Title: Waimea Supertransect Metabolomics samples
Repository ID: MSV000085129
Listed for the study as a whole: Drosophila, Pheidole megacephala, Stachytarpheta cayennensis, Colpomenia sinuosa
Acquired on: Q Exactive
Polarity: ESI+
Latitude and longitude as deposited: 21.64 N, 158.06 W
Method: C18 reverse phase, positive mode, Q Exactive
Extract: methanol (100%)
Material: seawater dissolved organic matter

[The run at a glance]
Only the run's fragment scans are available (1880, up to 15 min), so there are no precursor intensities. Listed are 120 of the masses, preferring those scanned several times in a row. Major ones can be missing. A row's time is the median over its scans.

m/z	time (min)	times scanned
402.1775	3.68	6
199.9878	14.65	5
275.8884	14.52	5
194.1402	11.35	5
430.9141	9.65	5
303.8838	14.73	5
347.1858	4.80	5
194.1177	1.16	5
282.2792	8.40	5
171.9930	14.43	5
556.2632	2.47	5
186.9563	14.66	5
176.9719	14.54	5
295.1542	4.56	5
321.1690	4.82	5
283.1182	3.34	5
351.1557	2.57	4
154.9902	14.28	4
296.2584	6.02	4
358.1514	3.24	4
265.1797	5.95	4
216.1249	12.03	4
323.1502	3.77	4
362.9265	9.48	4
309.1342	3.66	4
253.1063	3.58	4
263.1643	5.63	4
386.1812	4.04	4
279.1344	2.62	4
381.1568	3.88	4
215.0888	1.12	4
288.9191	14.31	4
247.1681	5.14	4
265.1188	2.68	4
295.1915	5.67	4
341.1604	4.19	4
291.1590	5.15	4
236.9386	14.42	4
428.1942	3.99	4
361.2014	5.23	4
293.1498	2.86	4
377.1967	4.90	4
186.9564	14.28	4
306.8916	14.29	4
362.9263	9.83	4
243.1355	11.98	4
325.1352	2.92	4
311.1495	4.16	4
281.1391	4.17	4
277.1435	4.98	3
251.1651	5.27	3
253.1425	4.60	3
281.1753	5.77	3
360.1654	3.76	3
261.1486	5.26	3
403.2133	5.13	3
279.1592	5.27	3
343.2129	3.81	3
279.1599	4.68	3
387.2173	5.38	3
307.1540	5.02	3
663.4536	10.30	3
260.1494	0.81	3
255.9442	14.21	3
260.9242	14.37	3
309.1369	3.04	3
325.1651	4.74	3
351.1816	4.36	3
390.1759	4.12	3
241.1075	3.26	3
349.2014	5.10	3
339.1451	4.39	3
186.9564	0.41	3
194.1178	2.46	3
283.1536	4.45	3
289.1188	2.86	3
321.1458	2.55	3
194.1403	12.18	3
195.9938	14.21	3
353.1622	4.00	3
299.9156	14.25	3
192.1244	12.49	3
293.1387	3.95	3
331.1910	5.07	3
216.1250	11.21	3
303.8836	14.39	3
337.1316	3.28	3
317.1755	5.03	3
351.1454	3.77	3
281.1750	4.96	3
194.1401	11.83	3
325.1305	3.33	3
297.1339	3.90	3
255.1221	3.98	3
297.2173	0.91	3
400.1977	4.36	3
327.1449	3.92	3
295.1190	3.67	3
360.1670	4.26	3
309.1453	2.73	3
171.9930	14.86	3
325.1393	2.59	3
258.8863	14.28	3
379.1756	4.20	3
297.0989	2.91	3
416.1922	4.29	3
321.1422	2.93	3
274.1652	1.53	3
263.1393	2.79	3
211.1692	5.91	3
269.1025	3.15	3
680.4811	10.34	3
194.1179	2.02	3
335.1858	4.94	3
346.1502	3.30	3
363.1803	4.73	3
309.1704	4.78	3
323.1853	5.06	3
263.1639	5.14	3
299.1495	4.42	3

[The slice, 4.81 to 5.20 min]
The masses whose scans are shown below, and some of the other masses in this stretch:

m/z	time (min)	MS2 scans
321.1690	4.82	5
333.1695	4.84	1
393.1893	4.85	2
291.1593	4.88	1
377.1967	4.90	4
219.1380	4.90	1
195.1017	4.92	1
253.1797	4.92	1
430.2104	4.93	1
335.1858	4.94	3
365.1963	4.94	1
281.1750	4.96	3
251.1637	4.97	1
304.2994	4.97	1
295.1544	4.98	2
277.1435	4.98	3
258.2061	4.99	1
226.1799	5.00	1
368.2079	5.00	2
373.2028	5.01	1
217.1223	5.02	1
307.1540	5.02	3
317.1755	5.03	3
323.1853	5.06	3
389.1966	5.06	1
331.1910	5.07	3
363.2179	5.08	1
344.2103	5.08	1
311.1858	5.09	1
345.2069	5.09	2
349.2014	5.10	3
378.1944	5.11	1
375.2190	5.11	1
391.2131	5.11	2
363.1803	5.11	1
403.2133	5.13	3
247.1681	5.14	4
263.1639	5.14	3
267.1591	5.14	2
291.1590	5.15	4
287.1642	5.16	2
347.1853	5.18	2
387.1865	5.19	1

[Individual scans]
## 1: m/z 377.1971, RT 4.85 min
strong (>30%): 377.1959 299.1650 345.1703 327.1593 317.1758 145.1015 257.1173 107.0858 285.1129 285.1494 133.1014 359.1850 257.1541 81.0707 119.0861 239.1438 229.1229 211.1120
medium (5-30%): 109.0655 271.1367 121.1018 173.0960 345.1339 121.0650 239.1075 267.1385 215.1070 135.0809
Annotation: Ion C21H29O6+, likely [M+H]+ of C21H28O6; structure open. Class: Prenol lipids.
Peak formulas, by exact mass: m/z 81.0707 C6H9+ | m/z 107.0858 C8H11+ | m/z 109.0655 C7H9O+ | m/z 119.0861 C9H11+ | m/z 121.0650 C8H9O+ | m/z 121.1018 C9H13+ | m/z 133.1014 C10H13+ | m/z 135.0809 C9H11O+ | m/z 145.1015 C11H13+ | m/z 173.0960 C12H13O+ | m/z 211.1120 C15H15O+ (C6H14O5 lost) | m/z 215.1070 C14H15O2+ (C7H14O4 lost) | m/z 229.1229 C15H17O2+ (C6H12O4 lost) | m/z 239.1438 C17H19O+ (C4H10O5 lost) | m/z 257.1173 C16H17O3+ (C5H12O3 lost) | m/z 257.1541 C17H21O2+ (C4H8O4 lost) | m/z 267.1385 C18H19O2+ | m/z 285.1494 C18H21O3+ (C3H8O3 lost) | m/z 299.1650 C19H23O3+ (C2H6O3 lost) | m/z 317.1758 C19H25O4+ (C2H4O2 lost) | m/z 327.1593 C20H23O4+ | m/z 345.1703 C20H25O5+ (CH4O lost) | m/z 359.1850 C21H27O5+ (H2O lost) | m/z 377.1959 C21H29O6+ precursor

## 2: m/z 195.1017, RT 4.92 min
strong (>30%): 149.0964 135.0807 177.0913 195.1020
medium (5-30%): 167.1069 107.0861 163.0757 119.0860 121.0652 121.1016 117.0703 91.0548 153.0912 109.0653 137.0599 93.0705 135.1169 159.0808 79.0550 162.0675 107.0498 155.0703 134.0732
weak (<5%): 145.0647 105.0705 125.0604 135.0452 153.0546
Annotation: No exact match. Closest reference: Terrecyclic Acid, C=C1C(=O)CC2C3CCC(C(=O)O)C12CC3(C)C ([M+H]+ 249.1485), shifted by -54.0470 (-C4H6). Likely C11H14O3, observed as [M+H]+. The link is tentative.
Peak formulas, by exact mass: m/z 79.0550 C6H7+ (C5H8O3 lost) | m/z 91.0548 C7H7+ (C4H8O3 lost) | m/z 93.0705 C7H9+ (C4H6O3 lost) | m/z 105.0705 C8H9+ (C3H6O3 lost) | m/z 107.0498 C7H7O+ (C4H8O2 lost) | m/z 107.0861 C8H11+ (C3H4O3 lost) | m/z 109.0653 C7H9O+ (C4H6O2 lost) | m/z 117.0703 C9H9+ (C2H6O3 lost) | m/z 119.0860 C9H11+ (C2H4O3 lost) | m/z 121.0652 C8H9O+ (C3H6O2 lost) | m/z 121.1016 C9H13+ (C2H2O3 lost) | m/z 135.0807 C9H11O+ (C2H4O2 lost) | m/z 149.0964 C10H13O+ (CH2O2 lost) | m/z 153.0912 C9H13O2+ (C2H2O lost) | m/z 159.0808 C11H11O+ (2 H2O lost) | m/z 167.1069 C10H15O2+ (CO lost) | m/z 177.0913 C11H13O2+ (H2O lost) | m/z 195.1020 C11H15O3+ precursor

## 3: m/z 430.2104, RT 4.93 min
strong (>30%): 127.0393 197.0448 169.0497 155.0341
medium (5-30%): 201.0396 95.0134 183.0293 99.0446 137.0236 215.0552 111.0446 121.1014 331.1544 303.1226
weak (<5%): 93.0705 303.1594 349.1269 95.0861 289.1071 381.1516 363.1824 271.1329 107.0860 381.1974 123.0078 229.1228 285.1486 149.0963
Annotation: Ion C20H32NO9+, likely [M+NH4]+ of C20H28O9; structure open.
Peak formulas, by exact mass: m/z 93.0705 C7H9+ | m/z 95.0134 C5H3O2+ | m/z 95.0861 C7H11+ | m/z 99.0446 C5H7O2+ | m/z 111.0446 C6H7O2+ | m/z 121.1014 C9H13+ | m/z 127.0393 C6H7O3+ | m/z 137.0236 C7H5O3+ | m/z 155.0341 C7H7O4+ | m/z 169.0497 C8H9O4+ | m/z 183.0293 C8H7O5+ | m/z 197.0448 C9H9O5+ | m/z 201.0396 C8H9O6+ | m/z 215.0552 C9H11O6+ | m/z 303.1226 C17H19O5+ | m/z 303.1594 C18H23O4+ | m/z 331.1544 C19H23O5+

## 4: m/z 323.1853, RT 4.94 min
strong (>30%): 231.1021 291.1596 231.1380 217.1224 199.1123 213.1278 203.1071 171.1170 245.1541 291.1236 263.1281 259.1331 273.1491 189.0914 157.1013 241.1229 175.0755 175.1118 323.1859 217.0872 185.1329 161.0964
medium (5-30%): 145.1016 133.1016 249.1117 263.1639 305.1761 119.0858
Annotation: Tentative composition C18H27O5+.
Peak formulas, by exact mass: m/z 119.0858 C9H11+ | m/z 133.1016 C10H13+ (C8H14O5 lost) | m/z 145.1016 C11H13+ (C7H14O5 lost) | m/z 157.1013 C12H13+ (C6H14O5 lost) | m/z 161.0964 C11H13O+ (C7H14O4 lost) | m/z 171.1170 C13H15+ (C5H12O5 lost) | m/z 175.0755 C11H11O2+ (C7H16O3 lost) | m/z 175.1118 C12H15O+ (C6H12O4 lost) | m/z 185.1329 C14H17+ (C4H10O5 lost) | m/z 189.0914 C12H13O2+ (C6H14O3 lost) | m/z 203.1071 C13H15O2+ (C5H12O3 lost) | m/z 213.1278 C15H17O+ | m/z 217.1224 C14H17O2+ (C4H10O3 lost) | m/z 231.1380 C15H19O2+ (C3H8O3 lost) | m/z 241.1229 C16H17O2+ | m/z 245.1541 C16H21O2+ (C2H6O3 lost) | m/z 249.1117 C14H17O4+ (C4H10O lost) | m/z 259.1331 C16H19O3+ | m/z 263.1281 C15H19O4+ (C3H8O lost) | m/z 263.1639 C16H23O3+ (C2H4O2 lost) | m/z 273.1491 C17H21O3+ | m/z 291.1596 C17H23O4+ (CH4O lost) | m/z 305.1761 C18H25O4+ (H2O lost) | m/z 323.1859 C18H27O5+ precursor

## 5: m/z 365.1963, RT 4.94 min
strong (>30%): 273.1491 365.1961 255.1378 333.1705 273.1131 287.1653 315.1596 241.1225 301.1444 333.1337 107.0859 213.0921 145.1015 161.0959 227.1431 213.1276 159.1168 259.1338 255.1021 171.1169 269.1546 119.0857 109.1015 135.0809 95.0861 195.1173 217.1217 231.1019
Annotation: Ion C20H29O6+, likely [M+H]+ of C20H28O6; structure open.
Peak formulas, by exact mass: m/z 95.0861 C7H11+ | m/z 107.0859 C8H11+ | m/z 109.1015 C8H13+ | m/z 119.0857 C9H11+ | m/z 135.0809 C9H11O+ | m/z 145.1015 C11H13+ | m/z 159.1168 C12H15+ | m/z 161.0959 C11H13O+ | m/z 171.1169 C13H15+ (C7H14O6 lost) | m/z 195.1173 C15H15+ | m/z 213.1276 C15H17O+ (C5H12O5 lost) | m/z 227.1431 C16H19O+ (C4H10O5 lost) | m/z 231.1019 C14H15O3+ (C6H14O3 lost) | m/z 255.1378 C17H19O2+ | m/z 259.1338 C16H19O3+ (C4H10O3 lost) | m/z 269.1546 C18H21O2+ | m/z 273.1491 C17H21O3+ (C3H8O3 lost) | m/z 287.1653 C18H23O3+ (C2H6O3 lost) | m/z 301.1444 C18H21O4+ | m/z 315.1596 C19H23O4+ | m/z 333.1705 C19H25O5+ (CH4O lost) | m/z 365.1961 C20H29O6+ precursor

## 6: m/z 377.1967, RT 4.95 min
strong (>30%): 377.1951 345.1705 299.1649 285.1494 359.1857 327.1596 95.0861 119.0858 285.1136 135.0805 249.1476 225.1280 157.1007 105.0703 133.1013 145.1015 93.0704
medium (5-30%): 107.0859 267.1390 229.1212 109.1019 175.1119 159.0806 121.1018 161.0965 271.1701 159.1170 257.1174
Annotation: Ion C21H29O6+, likely [M+H]+ of C21H28O6; structure open. Class: Prenol lipids.
Peak formulas, by exact mass: m/z 93.0704 C7H9+ | m/z 95.0861 C7H11+ | m/z 105.0703 C8H9+ | m/z 107.0859 C8H11+ | m/z 109.1019 C8H13+ | m/z 119.0858 C9H11+ | m/z 121.1018 C9H13+ | m/z 133.1013 C10H13+ | m/z 135.0805 C9H11O+ | m/z 145.1015 C11H13+ | m/z 159.0806 C11H11O+ | m/z 159.1170 C12H15+ | m/z 161.0965 C11H13O+ | m/z 175.1119 C12H15O+ | m/z 225.1280 C16H17O+ (C5H12O5 lost) | m/z 257.1174 C16H17O3+ (C5H12O3 lost) | m/z 267.1390 C18H19O2+ | m/z 271.1701 C18H23O2+ (C3H6O4 lost) | m/z 285.1494 C18H21O3+ (C3H8O3 lost) | m/z 299.1649 C19H23O3+ (C2H6O3 lost) | m/z 327.1596 C20H23O4+ | m/z 345.1705 C20H25O5+ (CH4O lost) | m/z 359.1857 C21H27O5+ (H2O lost) | m/z 377.1951 C21H29O6+ precursor

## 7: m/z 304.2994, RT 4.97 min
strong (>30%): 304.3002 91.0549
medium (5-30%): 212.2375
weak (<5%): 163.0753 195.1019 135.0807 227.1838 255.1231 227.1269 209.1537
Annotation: The ion is C21H38N+. Class: Benzene and substituted derivatives. A better scan would help confirm this.
Peak formulas, by exact mass: m/z 91.0549 C7H7+ | m/z 212.2375 C14H30N+ (C7H8 lost) | m/z 304.3002 C21H38N+ precursor

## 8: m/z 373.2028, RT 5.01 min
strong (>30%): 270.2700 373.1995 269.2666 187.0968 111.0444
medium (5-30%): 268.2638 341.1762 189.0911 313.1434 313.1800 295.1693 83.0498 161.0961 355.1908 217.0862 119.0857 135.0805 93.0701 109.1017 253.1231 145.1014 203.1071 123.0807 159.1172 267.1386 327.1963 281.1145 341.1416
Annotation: By mass alone: 159.1172 C12H15+, 145.1014 C11H13+, 119.0857 C9H11+, 109.1017 C8H13+, 93.0701 C7H9+, 83.0498 C5H7O+. Formula: undetermined. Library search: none.

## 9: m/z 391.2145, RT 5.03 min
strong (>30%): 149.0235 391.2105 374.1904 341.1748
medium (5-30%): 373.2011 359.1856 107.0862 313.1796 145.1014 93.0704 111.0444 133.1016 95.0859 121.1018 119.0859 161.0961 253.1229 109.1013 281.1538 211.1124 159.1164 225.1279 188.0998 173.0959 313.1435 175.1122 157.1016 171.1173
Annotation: Mass differences fit NH3 to 374.1904. By mass alone: 171.1173 C13H15+, 157.1016 C12H13+, 145.1014 C11H13+, 133.1016 C10H13+, 121.1018 C9H13+, 119.0859 C9H11+, 109.1013 C8H13+, 107.0862 C8H11+, 95.0859 C7H11+, 93.0704 C7H9+. Formula: undetermined. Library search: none.

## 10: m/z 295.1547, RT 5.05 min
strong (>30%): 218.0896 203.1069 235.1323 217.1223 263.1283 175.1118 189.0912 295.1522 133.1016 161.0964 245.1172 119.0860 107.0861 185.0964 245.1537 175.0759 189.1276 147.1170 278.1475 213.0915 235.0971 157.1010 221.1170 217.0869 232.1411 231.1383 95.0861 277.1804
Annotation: The ion is C16H23O5+.
Peak formulas, by exact mass: m/z 95.0861 C7H11+ | m/z 107.0861 C8H11+ (C8H12O5 lost) | m/z 119.0860 C9H11+ (C7H12O5 lost) | m/z 133.1016 C10H13+ (C6H10O5 lost) | m/z 147.1170 C11H15+ (C5H8O5 lost) | m/z 157.1010 C12H13+ (C4H10O5 lost) | m/z 161.0964 C11H13O+ (C5H10O4 lost) | m/z 175.0759 C11H11O2+ (C5H12O3 lost) | m/z 175.1118 C12H15O+ (C4H8O4 lost) | m/z 185.0964 C13H13O+ | m/z 189.0912 C12H13O2+ (C4H10O3 lost) | m/z 189.1276 C13H17O+ (C3H6O4 lost) | m/z 203.1069 C13H15O2+ (C3H8O3 lost) | m/z 213.0915 C14H13O2+ | m/z 217.0869 C13H13O3+ | m/z 217.1223 C14H17O2+ (C2H6O3 lost) | m/z 221.1170 C13H17O3+ (C3H6O2 lost) | m/z 231.1383 C15H19O2+ (CH2O2 + H2O lost) | m/z 235.0971 C13H15O4+ (C3H8O lost) | m/z 245.1172 C15H17O3+ | m/z 263.1283 C15H19O4+ (CH4O lost) | m/z 295.1522 C16H23O5+ precursor

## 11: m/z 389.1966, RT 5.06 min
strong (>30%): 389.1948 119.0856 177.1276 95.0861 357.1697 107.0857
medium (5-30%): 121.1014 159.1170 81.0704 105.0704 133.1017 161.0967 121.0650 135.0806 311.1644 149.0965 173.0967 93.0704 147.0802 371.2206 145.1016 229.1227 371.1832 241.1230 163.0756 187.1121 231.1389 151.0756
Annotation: Ion C22H29O6+, likely [M+H]+ of C22H28O6; structure open.
Possible structures for C22H28O6 [M+H]+ (probability): Quassin, COC1=CC(C)C2CC3OC(=O)CC4C(C)=C(OC)C(=O)C(C2(C)C1=O)C34C (0.44) | COC1=CC(C)C2CC3OC(=O)C=C4C(C)C5OCOC5C(C43C)C2(C)C1=O (0.06) | COc1occ2c1CCC1(C)C2CC2OC23C(OC)C2(C(C)C)OC2C2OC213 (0.05) | something else (0.45)
Peak formulas, by exact mass: m/z 81.0704 C6H9+ | m/z 93.0704 C7H9+ | m/z 95.0861 C7H11+ | m/z 105.0704 C8H9+ | m/z 107.0857 C8H11+ | m/z 119.0856 C9H11+ | m/z 121.0650 C8H9O+ | m/z 121.1014 C9H13+ | m/z 133.1017 C10H13+ | m/z 135.0806 C9H11O+ | m/z 145.1016 C11H13+ | m/z 147.0802 C10H11O+ | m/z 149.0965 C10H13O+ | m/z 151.0756 C9H11O2+ | m/z 159.1170 C12H15+ | m/z 161.0967 C11H13O+ | m/z 163.0756 C10H11O2+ | m/z 173.0967 C12H13O+ | m/z 177.1276 C12H17O+ | m/z 187.1121 C13H15O+ | m/z 229.1227 C15H17O2+ (C7H12O4 lost) | m/z 231.1389 C15H19O2+ (C7H10O4 lost) | m/z 241.1230 C16H17O2+ (C6H12O4 lost) | m/z 311.1644 C20H23O3+ (C2H6O3 lost) | m/z 357.1697 C21H25O5+ (CH4O lost) | m/z 389.1948 C22H29O6+ precursor

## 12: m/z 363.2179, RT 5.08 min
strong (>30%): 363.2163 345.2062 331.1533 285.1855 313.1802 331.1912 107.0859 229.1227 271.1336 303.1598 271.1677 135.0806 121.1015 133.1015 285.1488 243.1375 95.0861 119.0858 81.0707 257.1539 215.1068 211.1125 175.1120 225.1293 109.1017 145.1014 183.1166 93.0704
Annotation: The ion is C21H31O5+.
Peak formulas, by exact mass: m/z 81.0707 C6H9+ | m/z 93.0704 C7H9+ | m/z 95.0861 C7H11+ | m/z 107.0859 C8H11+ | m/z 109.1017 C8H13+ | m/z 119.0858 C9H11+ | m/z 121.1015 C9H13+ | m/z 133.1015 C10H13+ | m/z 135.0806 C9H11O+ | m/z 145.1014 C11H13+ | m/z 175.1120 C12H15O+ (C9H16O4 lost) | m/z 183.1166 C14H15+ (C7H16O5 lost) | m/z 215.1068 C14H15O2+ (C7H16O3 lost) | m/z 229.1227 C15H17O2+ (C6H14O3 lost) | m/z 243.1375 C16H19O2+ (C5H12O3 lost) | m/z 257.1539 C17H21O2+ (C4H10O3 lost) | m/z 285.1488 C18H21O3+ | m/z 285.1855 C19H25O2+ (C2H6O3 lost) | m/z 303.1598 C18H23O4+ (C3H8O lost) | m/z 313.1802 C20H25O3+ | m/z 331.1912 C20H27O4+ (CH4O lost) | m/z 345.2062 C21H29O4+ (H2O lost) | m/z 363.2163 C21H31O5+ precursor

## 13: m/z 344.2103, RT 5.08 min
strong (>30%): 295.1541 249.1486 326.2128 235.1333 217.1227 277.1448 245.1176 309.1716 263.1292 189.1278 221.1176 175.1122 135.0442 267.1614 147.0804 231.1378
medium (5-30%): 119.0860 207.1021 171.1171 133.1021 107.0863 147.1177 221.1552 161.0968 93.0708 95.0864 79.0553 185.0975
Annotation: By mass alone: 171.1171 C13H15+, 147.1177 C11H15+, 133.1021 C10H13+, 119.0860 C9H11+, 107.0863 C8H11+, 95.0864 C7H11+, 93.0708 C7H9+, 79.0553 C6H7+. Formula: undetermined. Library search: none.

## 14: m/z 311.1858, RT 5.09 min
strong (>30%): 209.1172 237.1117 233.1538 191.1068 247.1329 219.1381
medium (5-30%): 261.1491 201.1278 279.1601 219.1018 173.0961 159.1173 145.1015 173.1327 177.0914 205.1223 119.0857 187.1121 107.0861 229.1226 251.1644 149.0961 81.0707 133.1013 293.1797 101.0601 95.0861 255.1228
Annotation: Tentative composition C17H27O5+.
Peak formulas, by exact mass: m/z 81.0707 C6H9+ | m/z 95.0861 C7H11+ | m/z 101.0601 C5H9O2+ | m/z 107.0861 C8H11+ | m/z 119.0857 C9H11+ (C8H16O5 lost) | m/z 133.1013 C10H13+ (C7H14O5 lost) | m/z 145.1015 C11H13+ (C6H14O5 lost) | m/z 149.0961 C10H13O+ (C7H14O4 lost) | m/z 159.1173 C12H15+ (C5H12O5 lost) | m/z 173.1327 C13H17+ (C4H10O5 lost) | m/z 177.0914 C11H13O2+ (C6H14O3 lost) | m/z 191.1068 C12H15O2+ (C5H12O3 lost) | m/z 201.1278 C14H17O+ | m/z 205.1223 C13H17O2+ (C4H10O3 lost) | m/z 209.1172 C12H17O3+ (C5H10O2 lost) | m/z 219.1381 C14H19O2+ (C3H8O3 lost) | m/z 229.1226 C15H17O2+ | m/z 233.1538 C15H21O2+ (C2H6O3 lost) | m/z 237.1117 C13H17O4+ (C4H10O lost) | m/z 247.1329 C15H19O3+ | m/z 251.1644 C15H23O3+ (C2H4O2 lost) | m/z 255.1228 C13H19O5+ (C4H8 lost) | m/z 261.1491 C16H21O3+ | m/z 279.1601 C16H23O4+ (CH4O lost)

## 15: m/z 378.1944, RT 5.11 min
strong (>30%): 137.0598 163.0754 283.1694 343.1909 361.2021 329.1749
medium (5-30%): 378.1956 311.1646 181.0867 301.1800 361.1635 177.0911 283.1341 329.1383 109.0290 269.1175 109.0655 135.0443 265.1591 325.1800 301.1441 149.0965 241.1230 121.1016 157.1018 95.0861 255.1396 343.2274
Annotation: By mass alone: 157.1018 C12H13+, 121.1016 C9H13+, 109.0655 C7H9O+, 95.0861 C7H11+. Formula: undetermined. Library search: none.

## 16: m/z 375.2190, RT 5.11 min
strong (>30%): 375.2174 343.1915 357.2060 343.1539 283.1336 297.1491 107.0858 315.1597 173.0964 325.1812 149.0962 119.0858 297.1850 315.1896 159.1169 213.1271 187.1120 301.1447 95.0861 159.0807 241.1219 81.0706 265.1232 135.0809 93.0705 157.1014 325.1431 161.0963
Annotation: The ion is C22H31O5+.
Peak formulas, by exact mass: m/z 81.0706 C6H9+ | m/z 93.0705 C7H9+ | m/z 95.0861 C7H11+ | m/z 107.0858 C8H11+ | m/z 119.0858 C9H11+ | m/z 135.0809 C9H11O+ | m/z 149.0962 C10H13O+ | m/z 157.1014 C12H13+ | m/z 159.0807 C11H11O+ | m/z 159.1169 C12H15+ | m/z 161.0963 C11H13O+ | m/z 173.0964 C12H13O+ | m/z 187.1120 C13H15O+ (C9H16O4 lost) | m/z 213.1271 C15H17O+ (C7H14O4 lost) | m/z 241.1219 C16H17O2+ (C6H14O3 lost) | m/z 297.1491 C19H21O3+ | m/z 297.1850 C20H25O2+ (C2H6O3 lost) | m/z 301.1447 C18H21O4+ (C4H10O lost) | m/z 315.1597 C19H23O4+ (C3H8O lost) | m/z 325.1812 C21H25O3+ | m/z 343.1915 C21H27O4+ (CH4O lost) | m/z 357.2060 C22H29O4+ (H2O lost) | m/z 375.2174 C22H31O5+ precursor

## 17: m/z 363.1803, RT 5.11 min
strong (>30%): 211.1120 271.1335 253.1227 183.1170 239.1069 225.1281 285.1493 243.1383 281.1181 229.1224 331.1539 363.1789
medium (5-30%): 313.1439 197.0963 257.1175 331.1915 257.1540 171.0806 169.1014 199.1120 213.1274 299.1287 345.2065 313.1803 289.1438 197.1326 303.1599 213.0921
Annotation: Ion C20H27O6+, likely [M+H]+ of C20H26O6; structure open.
Peak formulas, by exact mass: m/z 169.1014 C13H13+ (C7H14O6 lost) | m/z 171.0806 C12H11O+ (C8H16O5 lost) | m/z 183.1170 C14H15+ (C6H12O6 lost) | m/z 197.0963 C14H13O+ (C6H14O5 lost) | m/z 197.1326 C15H17+ (C5H10O6 lost) | m/z 199.1120 C14H15O+ (C6H12O5 lost) | m/z 211.1120 C15H15O+ (C5H12O5 lost) | m/z 213.0921 C14H13O2+ (C6H14O4 lost) | m/z 213.1274 C15H17O+ (C5H10O5 lost) | m/z 225.1281 C16H17O+ (C4H10O5 lost) | m/z 229.1224 C15H17O2+ (C5H10O4 lost) | m/z 243.1383 C16H19O2+ (C4H8O4 lost) | m/z 253.1227 C17H17O2+ | m/z 257.1175 C16H17O3+ (C4H10O3 lost) | m/z 257.1540 C17H21O2+ (C3H6O4 lost) | m/z 271.1335 C17H19O3+ (C3H8O3 lost) | m/z 281.1181 C18H17O3+ | m/z 285.1493 C18H21O3+ (C2H6O3 lost) | m/z 289.1438 C17H21O4+ (C3H6O2 lost) | m/z 299.1287 C18H19O4+ | m/z 303.1599 C18H23O4+ (C2H4O2 lost) | m/z 313.1439 C19H21O4+ | m/z 331.1539 C19H23O5+ (CH4O lost) | m/z 363.1789 C20H27O6+ precursor

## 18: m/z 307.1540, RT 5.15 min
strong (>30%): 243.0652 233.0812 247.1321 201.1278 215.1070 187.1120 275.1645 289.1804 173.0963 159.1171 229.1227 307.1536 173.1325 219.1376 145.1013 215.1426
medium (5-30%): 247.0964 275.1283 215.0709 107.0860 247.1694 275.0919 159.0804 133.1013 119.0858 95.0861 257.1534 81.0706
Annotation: The ion is C17H23O5+.
Peak formulas, by exact mass: m/z 81.0706 C6H9+ | m/z 95.0861 C7H11+ | m/z 107.0860 C8H11+ | m/z 119.0858 C9H11+ (C8H12O5 lost) | m/z 133.1013 C10H13+ (C7H10O5 lost) | m/z 145.1013 C11H13+ (C6H10O5 lost) | m/z 159.0804 C11H11O+ (C6H12O4 lost) | m/z 159.1171 C12H15+ (C5H8O5 lost) | m/z 173.0963 C12H13O+ (C5H10O4 lost) | m/z 173.1325 C13H17+ (C4H6O5 lost) | m/z 187.1120 C13H15O+ (C4H8O4 lost) | m/z 201.1278 C14H17O+ (C3H6O4 lost) | m/z 215.1070 C14H15O2+ (C3H8O3 lost) | m/z 215.1426 C15H19O+ (C2H4O4 lost) | m/z 219.1376 C14H19O2+ (C3H4O3 lost) | m/z 229.1227 C15H17O2+ (C2H6O3 lost) | m/z 233.0812 C13H13O4+ (C4H10O lost) | m/z 247.0964 C14H15O4+ (C3H8O lost) | m/z 275.1283 C16H19O4+ (CH4O lost) | m/z 307.1536 C17H23O5+ precursor

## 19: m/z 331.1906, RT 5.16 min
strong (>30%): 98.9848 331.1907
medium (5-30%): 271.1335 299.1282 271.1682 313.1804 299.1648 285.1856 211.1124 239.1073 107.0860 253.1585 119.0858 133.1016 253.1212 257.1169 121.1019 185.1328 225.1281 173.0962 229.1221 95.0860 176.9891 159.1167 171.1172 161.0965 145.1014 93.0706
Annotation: The ion is C20H27O4+.

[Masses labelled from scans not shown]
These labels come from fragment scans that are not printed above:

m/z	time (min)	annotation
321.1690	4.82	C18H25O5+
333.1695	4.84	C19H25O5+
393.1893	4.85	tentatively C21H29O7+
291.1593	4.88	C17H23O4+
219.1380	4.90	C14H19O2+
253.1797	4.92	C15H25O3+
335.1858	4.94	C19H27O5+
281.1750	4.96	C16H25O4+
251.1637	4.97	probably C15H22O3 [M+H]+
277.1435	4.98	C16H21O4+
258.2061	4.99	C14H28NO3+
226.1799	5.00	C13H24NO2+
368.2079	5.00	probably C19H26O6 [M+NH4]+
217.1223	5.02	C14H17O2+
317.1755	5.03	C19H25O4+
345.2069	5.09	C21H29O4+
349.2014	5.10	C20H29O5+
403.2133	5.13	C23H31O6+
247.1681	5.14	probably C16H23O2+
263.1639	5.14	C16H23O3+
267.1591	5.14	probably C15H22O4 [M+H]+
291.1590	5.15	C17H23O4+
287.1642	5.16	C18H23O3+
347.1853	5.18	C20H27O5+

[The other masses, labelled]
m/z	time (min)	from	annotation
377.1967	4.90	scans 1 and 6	probably C21H28O6 [M+H]+
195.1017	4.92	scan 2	probably C11H14O3 [M+H]+
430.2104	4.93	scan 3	probably C20H28O9 [M+NH4]+
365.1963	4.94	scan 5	probably C20H28O6 [M+H]+
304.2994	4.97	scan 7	probably C21H38N+
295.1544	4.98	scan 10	C16H23O5+
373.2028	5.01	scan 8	not assigned
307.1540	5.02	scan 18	C17H23O5+
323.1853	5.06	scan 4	tentatively C18H27O5+
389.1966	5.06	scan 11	probably C22H28O6 [M+H]+
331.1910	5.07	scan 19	probably C20H27O4+
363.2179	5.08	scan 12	C21H31O5+
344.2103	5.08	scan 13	not assigned
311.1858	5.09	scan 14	tentatively C17H27O5+
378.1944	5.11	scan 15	not assigned
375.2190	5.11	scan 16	C22H31O5+
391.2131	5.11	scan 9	not assigned
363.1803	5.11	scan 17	probably C20H26O6 [M+H]+
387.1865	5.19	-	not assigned